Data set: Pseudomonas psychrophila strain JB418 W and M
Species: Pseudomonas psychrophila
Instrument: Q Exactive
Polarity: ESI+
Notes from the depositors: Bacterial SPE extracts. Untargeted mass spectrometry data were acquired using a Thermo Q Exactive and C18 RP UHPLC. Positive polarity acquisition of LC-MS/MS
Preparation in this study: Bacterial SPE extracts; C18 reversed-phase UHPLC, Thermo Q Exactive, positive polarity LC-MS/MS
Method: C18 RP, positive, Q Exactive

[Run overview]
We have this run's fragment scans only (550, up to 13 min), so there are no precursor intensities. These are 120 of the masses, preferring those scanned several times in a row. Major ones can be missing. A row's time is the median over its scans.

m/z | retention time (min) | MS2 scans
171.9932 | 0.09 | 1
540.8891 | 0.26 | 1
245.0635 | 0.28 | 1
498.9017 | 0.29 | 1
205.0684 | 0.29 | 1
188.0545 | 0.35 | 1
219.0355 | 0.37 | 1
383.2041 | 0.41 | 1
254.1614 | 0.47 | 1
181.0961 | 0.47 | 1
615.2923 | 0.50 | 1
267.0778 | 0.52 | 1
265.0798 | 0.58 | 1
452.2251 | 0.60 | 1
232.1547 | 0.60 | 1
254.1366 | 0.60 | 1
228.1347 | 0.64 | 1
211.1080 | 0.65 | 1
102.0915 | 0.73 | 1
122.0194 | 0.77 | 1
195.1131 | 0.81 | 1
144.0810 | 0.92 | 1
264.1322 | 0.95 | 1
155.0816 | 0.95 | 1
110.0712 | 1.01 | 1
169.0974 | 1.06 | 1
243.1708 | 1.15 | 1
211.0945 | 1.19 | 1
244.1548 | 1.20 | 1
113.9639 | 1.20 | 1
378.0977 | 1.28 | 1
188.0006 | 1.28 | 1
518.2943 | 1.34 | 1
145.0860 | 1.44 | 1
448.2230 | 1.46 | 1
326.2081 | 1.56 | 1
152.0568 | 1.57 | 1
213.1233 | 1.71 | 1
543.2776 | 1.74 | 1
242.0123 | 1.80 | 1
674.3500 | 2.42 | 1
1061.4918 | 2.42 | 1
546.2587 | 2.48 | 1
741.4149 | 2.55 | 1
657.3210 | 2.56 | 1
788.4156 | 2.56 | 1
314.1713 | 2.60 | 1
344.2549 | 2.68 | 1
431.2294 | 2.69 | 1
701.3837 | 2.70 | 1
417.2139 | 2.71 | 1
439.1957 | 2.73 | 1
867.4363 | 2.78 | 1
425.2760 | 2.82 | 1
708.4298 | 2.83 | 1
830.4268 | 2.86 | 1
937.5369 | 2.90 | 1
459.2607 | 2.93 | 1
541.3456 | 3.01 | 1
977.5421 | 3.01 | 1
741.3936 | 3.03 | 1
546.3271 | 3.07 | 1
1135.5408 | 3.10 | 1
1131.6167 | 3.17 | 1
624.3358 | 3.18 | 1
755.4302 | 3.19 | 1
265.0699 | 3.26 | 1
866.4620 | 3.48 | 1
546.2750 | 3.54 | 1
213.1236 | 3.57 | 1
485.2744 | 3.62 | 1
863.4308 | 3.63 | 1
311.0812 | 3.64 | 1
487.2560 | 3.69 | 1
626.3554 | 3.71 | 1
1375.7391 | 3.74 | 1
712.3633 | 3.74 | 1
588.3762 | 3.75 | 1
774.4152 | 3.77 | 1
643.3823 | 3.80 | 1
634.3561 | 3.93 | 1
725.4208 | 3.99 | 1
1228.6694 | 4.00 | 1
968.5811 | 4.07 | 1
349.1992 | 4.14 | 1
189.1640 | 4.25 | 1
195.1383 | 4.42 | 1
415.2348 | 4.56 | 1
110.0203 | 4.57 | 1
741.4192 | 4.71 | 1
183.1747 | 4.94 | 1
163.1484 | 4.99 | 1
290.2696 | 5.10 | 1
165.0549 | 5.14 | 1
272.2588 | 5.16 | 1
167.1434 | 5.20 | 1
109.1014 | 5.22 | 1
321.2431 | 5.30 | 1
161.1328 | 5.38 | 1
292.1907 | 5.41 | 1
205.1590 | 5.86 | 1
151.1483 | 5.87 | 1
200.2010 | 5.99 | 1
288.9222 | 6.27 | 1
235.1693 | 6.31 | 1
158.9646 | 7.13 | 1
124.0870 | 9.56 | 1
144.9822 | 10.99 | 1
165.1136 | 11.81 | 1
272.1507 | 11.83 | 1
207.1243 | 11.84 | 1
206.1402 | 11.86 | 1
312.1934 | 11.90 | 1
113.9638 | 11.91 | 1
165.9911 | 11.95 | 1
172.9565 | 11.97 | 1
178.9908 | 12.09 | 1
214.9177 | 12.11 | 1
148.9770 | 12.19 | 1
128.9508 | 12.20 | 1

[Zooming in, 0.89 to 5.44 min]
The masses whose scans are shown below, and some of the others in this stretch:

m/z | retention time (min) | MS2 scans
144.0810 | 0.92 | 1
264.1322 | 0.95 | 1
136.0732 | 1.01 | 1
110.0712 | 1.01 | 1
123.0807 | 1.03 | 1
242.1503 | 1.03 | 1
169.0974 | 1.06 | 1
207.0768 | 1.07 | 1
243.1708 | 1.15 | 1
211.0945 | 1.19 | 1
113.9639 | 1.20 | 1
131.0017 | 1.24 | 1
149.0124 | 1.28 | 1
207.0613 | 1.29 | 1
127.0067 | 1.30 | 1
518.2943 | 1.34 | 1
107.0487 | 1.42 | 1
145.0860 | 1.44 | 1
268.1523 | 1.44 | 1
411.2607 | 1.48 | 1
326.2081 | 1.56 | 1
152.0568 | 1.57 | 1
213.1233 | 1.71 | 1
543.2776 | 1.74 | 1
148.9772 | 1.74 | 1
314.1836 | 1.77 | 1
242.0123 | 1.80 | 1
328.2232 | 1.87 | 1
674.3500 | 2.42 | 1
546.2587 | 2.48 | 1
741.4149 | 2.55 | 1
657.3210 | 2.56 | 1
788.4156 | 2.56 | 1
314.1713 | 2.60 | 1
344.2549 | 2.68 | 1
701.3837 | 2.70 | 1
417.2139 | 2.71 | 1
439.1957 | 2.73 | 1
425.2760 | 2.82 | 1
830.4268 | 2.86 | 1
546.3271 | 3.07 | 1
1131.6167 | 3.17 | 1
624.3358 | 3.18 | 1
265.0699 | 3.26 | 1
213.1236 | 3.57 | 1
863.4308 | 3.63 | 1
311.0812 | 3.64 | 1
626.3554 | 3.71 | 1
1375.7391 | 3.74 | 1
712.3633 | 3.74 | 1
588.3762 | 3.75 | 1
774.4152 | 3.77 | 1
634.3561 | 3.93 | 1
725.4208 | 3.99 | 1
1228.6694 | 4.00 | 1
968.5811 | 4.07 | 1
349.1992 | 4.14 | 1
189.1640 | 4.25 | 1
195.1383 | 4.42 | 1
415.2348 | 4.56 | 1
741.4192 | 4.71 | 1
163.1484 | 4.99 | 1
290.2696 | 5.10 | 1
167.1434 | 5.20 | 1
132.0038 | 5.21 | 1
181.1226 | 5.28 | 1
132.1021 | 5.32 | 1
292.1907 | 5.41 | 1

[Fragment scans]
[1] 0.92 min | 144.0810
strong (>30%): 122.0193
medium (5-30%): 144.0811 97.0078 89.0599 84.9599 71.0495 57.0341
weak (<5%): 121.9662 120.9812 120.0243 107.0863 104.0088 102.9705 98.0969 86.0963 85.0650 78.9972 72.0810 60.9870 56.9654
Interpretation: Ion formula probably C10H10N+. May be an in-source fragment. Some main peaks are unassigned, so the spectrum may be mixed.

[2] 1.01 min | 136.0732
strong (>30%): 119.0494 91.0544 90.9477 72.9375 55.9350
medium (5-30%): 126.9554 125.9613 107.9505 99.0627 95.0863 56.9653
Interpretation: Composition C6H11NNaO+; not identified further. Another ion of the same compound would help confirm this.

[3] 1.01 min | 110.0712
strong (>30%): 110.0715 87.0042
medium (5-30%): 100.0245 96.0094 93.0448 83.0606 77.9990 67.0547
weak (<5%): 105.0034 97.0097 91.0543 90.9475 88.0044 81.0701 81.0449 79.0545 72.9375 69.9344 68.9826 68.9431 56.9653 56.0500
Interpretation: C5H8N3+; most likely C5H7N3 as [M+H]+. No structure assigned. Some main peaks are unassigned, so the spectrum may be mixed.

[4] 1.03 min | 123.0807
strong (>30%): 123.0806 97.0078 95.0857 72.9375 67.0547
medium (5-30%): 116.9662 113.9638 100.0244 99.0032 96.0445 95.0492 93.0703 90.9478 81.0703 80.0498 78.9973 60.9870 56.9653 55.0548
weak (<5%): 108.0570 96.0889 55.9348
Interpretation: Ion formula probably C8H11O+. Another ion of the same compound would help confirm this.
Peak formulas, by exact mass: 55.0548 = C4H7+ (C4H4O lost); 67.0547 = C5H7+ (C3H4O lost); 81.0703 = C6H9+ (C2H2O lost); 93.0703 = C7H9+ (CH2O lost); 95.0492 = C6H7O+ (C2H4 lost); 95.0857 = C7H11+ (CO lost); 123.0806 = C8H11O+ precursor

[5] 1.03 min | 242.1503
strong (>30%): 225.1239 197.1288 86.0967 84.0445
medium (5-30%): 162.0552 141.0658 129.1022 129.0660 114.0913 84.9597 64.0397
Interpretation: [M+H]+ of C11H19N3O3; a weak lead is CC(C)CC1NC(=O)C(CCC(N)=O)NC1=O or something close to it.
Peak formulas, by exact mass: 64.0397 = CH6NO2+ (C10H14N2O lost); 84.0445 = C4H6NO+ (C7H14N2O2 lost); 86.0967 = C5H12N+ (C6H8N2O3 lost); 114.0913 = C6H12NO+ (C5H8N2O2 lost); 129.0660 = C5H9N2O2+ (C6H11NO lost); 129.1022 = C6H13N2O+ (C5H7NO2 lost); 141.0658 = C6H9N2O2+ (C5H11NO lost); 197.1288 = C10H17N2O2+ (CH3NO lost); 225.1239 = C11H17N2O3+ (NH3 lost)

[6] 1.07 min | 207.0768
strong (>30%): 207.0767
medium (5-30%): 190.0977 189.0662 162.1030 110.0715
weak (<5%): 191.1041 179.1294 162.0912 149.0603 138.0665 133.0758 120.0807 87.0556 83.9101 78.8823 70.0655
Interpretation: Ion formula probably C10H11N2O3+. This spectrum alone may not be enough to confirm it.

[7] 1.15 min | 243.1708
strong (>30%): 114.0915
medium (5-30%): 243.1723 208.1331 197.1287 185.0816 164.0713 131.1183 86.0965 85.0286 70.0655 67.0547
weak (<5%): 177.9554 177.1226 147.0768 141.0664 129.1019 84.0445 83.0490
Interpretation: Formula candidates: C12H23N2O3+, score 0.88. If right, neutral C12H22N2O3, [M+H]+. If C12H23N2O3+: fragment formulas: 208.1331 C12H18NO2+, 197.1287 C10H17N2O2+, 147.0768 C5H11N2O3+, 131.1183 C6H15N2O+, 129.1019 C6H13N2O+, 114.0915 C6H12NO+, 86.0965 C5H12N+, 85.0286 C4H5O2+, 83.0490 C5H7O+, 70.0655 C4H8N+, 67.0547 C5H7+.

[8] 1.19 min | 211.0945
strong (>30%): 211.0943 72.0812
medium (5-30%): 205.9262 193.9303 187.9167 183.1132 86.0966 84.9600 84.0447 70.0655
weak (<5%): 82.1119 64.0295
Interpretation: Small ions: 72.0812 C4H10N+, 70.0655 C4H8N+.

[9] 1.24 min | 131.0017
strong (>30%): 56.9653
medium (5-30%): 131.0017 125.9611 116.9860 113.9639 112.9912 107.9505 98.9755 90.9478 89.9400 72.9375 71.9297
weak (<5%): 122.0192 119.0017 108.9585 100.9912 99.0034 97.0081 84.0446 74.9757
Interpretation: Reads as inorganic or metal-containing ion.

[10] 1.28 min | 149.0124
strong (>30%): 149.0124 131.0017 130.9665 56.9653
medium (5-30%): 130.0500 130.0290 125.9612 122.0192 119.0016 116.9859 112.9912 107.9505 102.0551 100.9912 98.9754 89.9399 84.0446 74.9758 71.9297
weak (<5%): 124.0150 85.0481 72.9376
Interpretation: Neutral losses: H2O to 131.0017, 2 H2O to 112.9912, C3H9N to 89.9399. Small ions: 84.0446 C4H6NO+.

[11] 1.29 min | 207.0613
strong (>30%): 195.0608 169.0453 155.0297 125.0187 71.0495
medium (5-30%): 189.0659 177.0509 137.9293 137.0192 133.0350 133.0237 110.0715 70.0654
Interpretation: Neutral losses: CH2O to 177.0509. Small ions: 71.0495 C4H7O+.

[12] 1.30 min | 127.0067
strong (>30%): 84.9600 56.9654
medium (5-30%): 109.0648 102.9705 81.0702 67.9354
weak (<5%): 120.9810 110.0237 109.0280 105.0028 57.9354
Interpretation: Reads as inorganic or metal-containing ion.

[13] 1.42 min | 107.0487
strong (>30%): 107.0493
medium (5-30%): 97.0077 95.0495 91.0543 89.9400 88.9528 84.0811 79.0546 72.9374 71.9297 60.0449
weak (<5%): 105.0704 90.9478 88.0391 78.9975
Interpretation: Neutral losses: CO to 79.0546. Small ions: 91.0543 C7H7+, 79.0546 C6H7+.

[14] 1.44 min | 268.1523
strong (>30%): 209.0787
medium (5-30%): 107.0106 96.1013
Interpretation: Tentatively the lipid CAR 5:0 (C12H23NO4, [M+Na]+).
Peak formulas, by exact mass: 107.0106 = C4H4NaO2+ (C8H19NO2 lost); 209.0787 = C9H14NaO4+ (C3H9N lost)

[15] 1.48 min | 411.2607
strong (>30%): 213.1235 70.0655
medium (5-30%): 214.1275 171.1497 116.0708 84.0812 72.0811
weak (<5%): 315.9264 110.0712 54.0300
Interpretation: [M+H]+ of C20H34N4O5; probably CC(C)C(N)C(=O)NC(C(=O)N1CCCC1C(=O)N1CCCC1C(=O)O)C(C)C or a near isomer. Likely class: Polypeptides.
Peak formulas, by exact mass: 70.0655 = C4H8N+; 72.0811 = C4H10N+; 84.0812 = C5H10N+; 110.0712 = C5H8N3+; 116.0708 = C5H10NO2+; 171.1497 = C9H19N2O+; 213.1235 = C10H17N2O3+ (C10H18N2O2 lost)

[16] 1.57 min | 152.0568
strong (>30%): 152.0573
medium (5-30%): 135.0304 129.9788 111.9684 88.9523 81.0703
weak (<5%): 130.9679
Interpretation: Ion formula probably C5H6N5O+.

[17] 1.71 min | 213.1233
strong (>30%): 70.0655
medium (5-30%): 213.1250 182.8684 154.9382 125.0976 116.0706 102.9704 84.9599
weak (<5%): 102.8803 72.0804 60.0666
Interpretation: C10H17N2O3+; most likely C10H16N2O3 as [M+H]+. No structure assigned. Likely class: Carboxylic acids and derivatives. A better scan would help confirm this.
Chance of each structure for C10H16N2O3 [M+H]+: Pro-Pro, O=C(O)C1CCCN1C(=O)C1CCCN1, p=34%; not listed, p=66%
Peak formulas, by exact mass: 70.0655 = C4H8N+ (C6H9NO3 lost); 72.0804 = C4H10N+ (C6H7NO3 lost); 116.0706 = C5H10NO2+ (C5H7NO lost); 213.1250 = C10H17N2O3+ precursor

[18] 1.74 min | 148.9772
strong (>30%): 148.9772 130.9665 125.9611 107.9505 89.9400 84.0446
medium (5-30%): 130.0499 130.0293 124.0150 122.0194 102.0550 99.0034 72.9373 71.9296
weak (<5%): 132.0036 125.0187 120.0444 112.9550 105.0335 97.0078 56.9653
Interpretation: Reads as iron adduct ion (FeC2H7NO3+).

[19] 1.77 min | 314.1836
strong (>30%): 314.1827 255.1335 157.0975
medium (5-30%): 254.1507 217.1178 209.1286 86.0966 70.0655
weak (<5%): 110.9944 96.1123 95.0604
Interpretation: Small ions: 157.0975 C7H13N2O2+, 95.0604 C5H7N2+, 86.0966 C5H12N+, 70.0655 C4H8N+.

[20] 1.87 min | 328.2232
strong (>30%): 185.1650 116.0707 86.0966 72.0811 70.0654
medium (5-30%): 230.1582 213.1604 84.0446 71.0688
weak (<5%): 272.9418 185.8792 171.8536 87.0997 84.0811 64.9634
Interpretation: C16H30N3O4+; most likely C16H29N3O4 as [M+H]+. No structure assigned. Likely class: Carboxylic acids and derivatives.
Chance of each structure for C16H29N3O4 [M+H]+: Ile-Val-Pro, CCC(C)C(N)C(=O)NC(C(=O)N1CCCC1C(=O)O)C(C)C, p=10%; Val-Ile-Pro, CCC(C)C(NC(=O)C(N)C(C)C)C(=O)N1CCCC1C(=O)O, p=8%; Leu-Val-Pro, CC(C)CC(N)C(=O)NC(C(=O)N1CCCC1C(=O)O)C(C)C, p=6%; Val-Leu-Pro, CC(C)CC(NC(=O)C(N)C(C)C)C(=O)N1CCCC1C(=O)O, p=4%; not listed, p=72%
Peak formulas, by exact mass: 70.0654 = C4H8N+; 72.0811 = C4H10N+; 84.0446 = C4H6NO+; 86.0966 = C5H12N+; 116.0707 = C5H10NO2+; 185.1650 = C10H21N2O+ (C6H9NO3 lost); 213.1604 = C11H21N2O2+ (C5H9NO2 lost)

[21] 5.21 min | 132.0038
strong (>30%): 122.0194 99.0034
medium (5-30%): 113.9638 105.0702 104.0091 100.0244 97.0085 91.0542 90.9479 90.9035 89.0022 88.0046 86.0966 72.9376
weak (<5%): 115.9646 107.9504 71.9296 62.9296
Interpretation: No confident match or formula.

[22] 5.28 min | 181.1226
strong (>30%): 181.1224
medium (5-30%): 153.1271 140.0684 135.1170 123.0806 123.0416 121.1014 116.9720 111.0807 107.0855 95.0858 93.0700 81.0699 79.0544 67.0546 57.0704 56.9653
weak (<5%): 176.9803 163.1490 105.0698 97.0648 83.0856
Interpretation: C11H17O2+; most likely C11H16O2 as [M+H]+. No structure assigned.
Peak formulas, by exact mass: 57.0704 = C4H9+ (C7H8O2 lost); 67.0546 = C5H7+ (C6H10O2 lost); 79.0544 = C6H7+ (C5H10O2 lost); 81.0699 = C6H9+ (C5H8O2 lost); 83.0856 = C6H11+ (C5H6O2 lost); 93.0700 = C7H9+ (C4H8O2 lost); 95.0858 = C7H11+ (C4H6O2 lost); 97.0648 = C6H9O+ (C5H8O lost); 105.0698 = C8H9+ (C3H8O2 lost); 107.0855 = C8H11+ (C3H6O2 lost); 111.0807 = C7H11O+ (C4H6O lost); 121.1014 = C9H13+ (C2H4O2 lost); 123.0806 = C8H11O+ (C3H6O lost); 135.1170 = C10H15+ (CH2O2 lost); 153.1271 = C10H17O+ (CO lost); 181.1224 = C11H17O2+ precursor

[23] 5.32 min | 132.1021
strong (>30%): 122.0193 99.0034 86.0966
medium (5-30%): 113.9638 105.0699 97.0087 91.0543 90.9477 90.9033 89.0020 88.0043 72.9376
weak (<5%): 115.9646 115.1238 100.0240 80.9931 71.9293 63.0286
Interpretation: C6H14NO2+; most likely C6H13NO2 as [M+H]+. No structure assigned. Some main peaks are unassigned, so the spectrum may be mixed.

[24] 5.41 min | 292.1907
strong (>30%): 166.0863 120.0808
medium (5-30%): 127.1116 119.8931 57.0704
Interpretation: [M+H]+ of C17H25NO3, probably Phe-C8:0, CCCCCCCC(=O)NC(Cc1ccccc1)C(=O)O. Likely class: Carboxylic acids and derivatives.
Chance of each structure for C17H25NO3 [M+H]+: Phe-C8:0, CCCCCCCC(=O)NC(Cc1ccccc1)C(=O)O, p=72%; not listed, p=28%
Peak formulas, by exact mass: 57.0704 = C4H9+; 120.0808 = C8H10N+ phenylalanine immonium; 127.1116 = C8H15O+ (C9H11NO2 lost); 166.0863 = C9H12NO2+ (C8H14O lost)

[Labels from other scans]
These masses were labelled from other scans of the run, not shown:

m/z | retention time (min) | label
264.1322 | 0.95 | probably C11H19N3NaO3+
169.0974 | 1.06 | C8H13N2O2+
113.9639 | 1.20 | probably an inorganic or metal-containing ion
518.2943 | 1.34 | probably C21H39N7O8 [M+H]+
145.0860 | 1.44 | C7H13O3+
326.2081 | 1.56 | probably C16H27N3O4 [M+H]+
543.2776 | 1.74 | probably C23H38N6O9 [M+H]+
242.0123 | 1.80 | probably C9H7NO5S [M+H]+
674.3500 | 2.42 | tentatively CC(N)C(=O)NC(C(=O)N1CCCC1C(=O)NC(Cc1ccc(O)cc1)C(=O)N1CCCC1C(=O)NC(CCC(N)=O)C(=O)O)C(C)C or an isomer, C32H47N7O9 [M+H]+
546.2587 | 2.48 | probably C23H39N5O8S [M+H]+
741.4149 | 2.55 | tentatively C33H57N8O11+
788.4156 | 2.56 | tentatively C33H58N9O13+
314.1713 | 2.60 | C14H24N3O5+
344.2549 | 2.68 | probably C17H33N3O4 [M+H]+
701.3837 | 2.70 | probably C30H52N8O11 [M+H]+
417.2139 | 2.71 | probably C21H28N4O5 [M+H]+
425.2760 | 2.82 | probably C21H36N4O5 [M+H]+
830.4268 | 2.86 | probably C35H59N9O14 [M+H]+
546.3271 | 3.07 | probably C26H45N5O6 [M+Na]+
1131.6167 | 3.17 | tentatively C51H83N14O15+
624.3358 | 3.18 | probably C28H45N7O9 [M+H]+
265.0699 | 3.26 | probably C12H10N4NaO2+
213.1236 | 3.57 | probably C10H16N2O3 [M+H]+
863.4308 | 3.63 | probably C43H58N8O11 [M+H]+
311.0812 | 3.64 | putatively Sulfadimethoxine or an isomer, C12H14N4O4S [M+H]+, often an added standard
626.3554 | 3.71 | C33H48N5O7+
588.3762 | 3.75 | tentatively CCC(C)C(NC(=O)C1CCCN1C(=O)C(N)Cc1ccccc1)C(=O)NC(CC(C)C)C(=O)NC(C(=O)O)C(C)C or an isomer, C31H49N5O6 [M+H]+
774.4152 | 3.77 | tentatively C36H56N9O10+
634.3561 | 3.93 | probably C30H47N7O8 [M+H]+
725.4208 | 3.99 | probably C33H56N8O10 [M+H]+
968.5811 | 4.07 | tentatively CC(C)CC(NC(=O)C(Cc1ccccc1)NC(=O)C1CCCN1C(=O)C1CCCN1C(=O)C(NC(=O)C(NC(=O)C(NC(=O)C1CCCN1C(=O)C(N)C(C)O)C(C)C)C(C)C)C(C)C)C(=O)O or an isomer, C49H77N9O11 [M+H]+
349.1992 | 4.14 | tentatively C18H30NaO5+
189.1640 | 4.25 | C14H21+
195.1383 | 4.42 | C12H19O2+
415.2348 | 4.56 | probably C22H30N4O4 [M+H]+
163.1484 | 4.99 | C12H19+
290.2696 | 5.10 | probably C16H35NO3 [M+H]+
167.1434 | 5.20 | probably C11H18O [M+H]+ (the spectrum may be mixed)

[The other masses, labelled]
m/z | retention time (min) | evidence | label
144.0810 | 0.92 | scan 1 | tentatively C10H10N+ (the spectrum may be mixed)
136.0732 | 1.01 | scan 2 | probably C6H11NNaO+
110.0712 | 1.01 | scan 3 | probably C5H7N3 [M+H]+ (the spectrum may be mixed)
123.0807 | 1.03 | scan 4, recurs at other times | tentatively C8H11O+ (perhaps background, or a peak's tail)
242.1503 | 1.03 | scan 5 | tentatively CC(C)CC1NC(=O)C(CCC(N)=O)NC1=O or an isomer, C11H19N3O3 [M+H]+
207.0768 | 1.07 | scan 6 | tentatively C10H11N2O3+
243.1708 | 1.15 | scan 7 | unassigned
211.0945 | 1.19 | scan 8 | unassigned
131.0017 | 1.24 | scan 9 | probably an inorganic or metal-containing ion
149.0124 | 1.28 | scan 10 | unassigned
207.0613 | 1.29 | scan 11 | unassigned
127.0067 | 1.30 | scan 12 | probably an inorganic or metal-containing ion
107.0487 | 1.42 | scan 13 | unassigned
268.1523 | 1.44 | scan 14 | tentatively CAR 5:0, C12H23NO4 [M+Na]+
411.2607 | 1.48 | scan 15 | likely CC(C)C(N)C(=O)NC(C(=O)N1CCCC1C(=O)N1CCCC1C(=O)O)C(C)C or an isomer, C20H34N4O5 [M+H]+
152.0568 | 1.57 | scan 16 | tentatively C5H6N5O+
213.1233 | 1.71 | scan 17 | probably C10H16N2O3 [M+H]+
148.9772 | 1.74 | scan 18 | probably an iron adduct ion
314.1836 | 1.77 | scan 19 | unassigned
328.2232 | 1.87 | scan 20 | probably C16H29N3O4 [M+H]+
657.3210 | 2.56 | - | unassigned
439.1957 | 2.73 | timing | probably [M+Na]+ of the molecule that gives 417.2139 (C21H28N4O5)
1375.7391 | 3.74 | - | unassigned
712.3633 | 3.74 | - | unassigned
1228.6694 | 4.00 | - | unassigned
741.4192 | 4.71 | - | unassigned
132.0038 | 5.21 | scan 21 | unassigned
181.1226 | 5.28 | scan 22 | probably C11H16O2 [M+H]+
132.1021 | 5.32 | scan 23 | probably C6H13NO2 [M+H]+ (the spectrum may be mixed)
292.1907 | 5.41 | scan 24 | likely Phe-C8:0, C17H25NO3 [M+H]+

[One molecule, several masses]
- At 2.71 min, 2 masses probably come from one molecule, C21H28N4O5: 417.2139 [M+H]+ and 439.1957 [M+Na]+.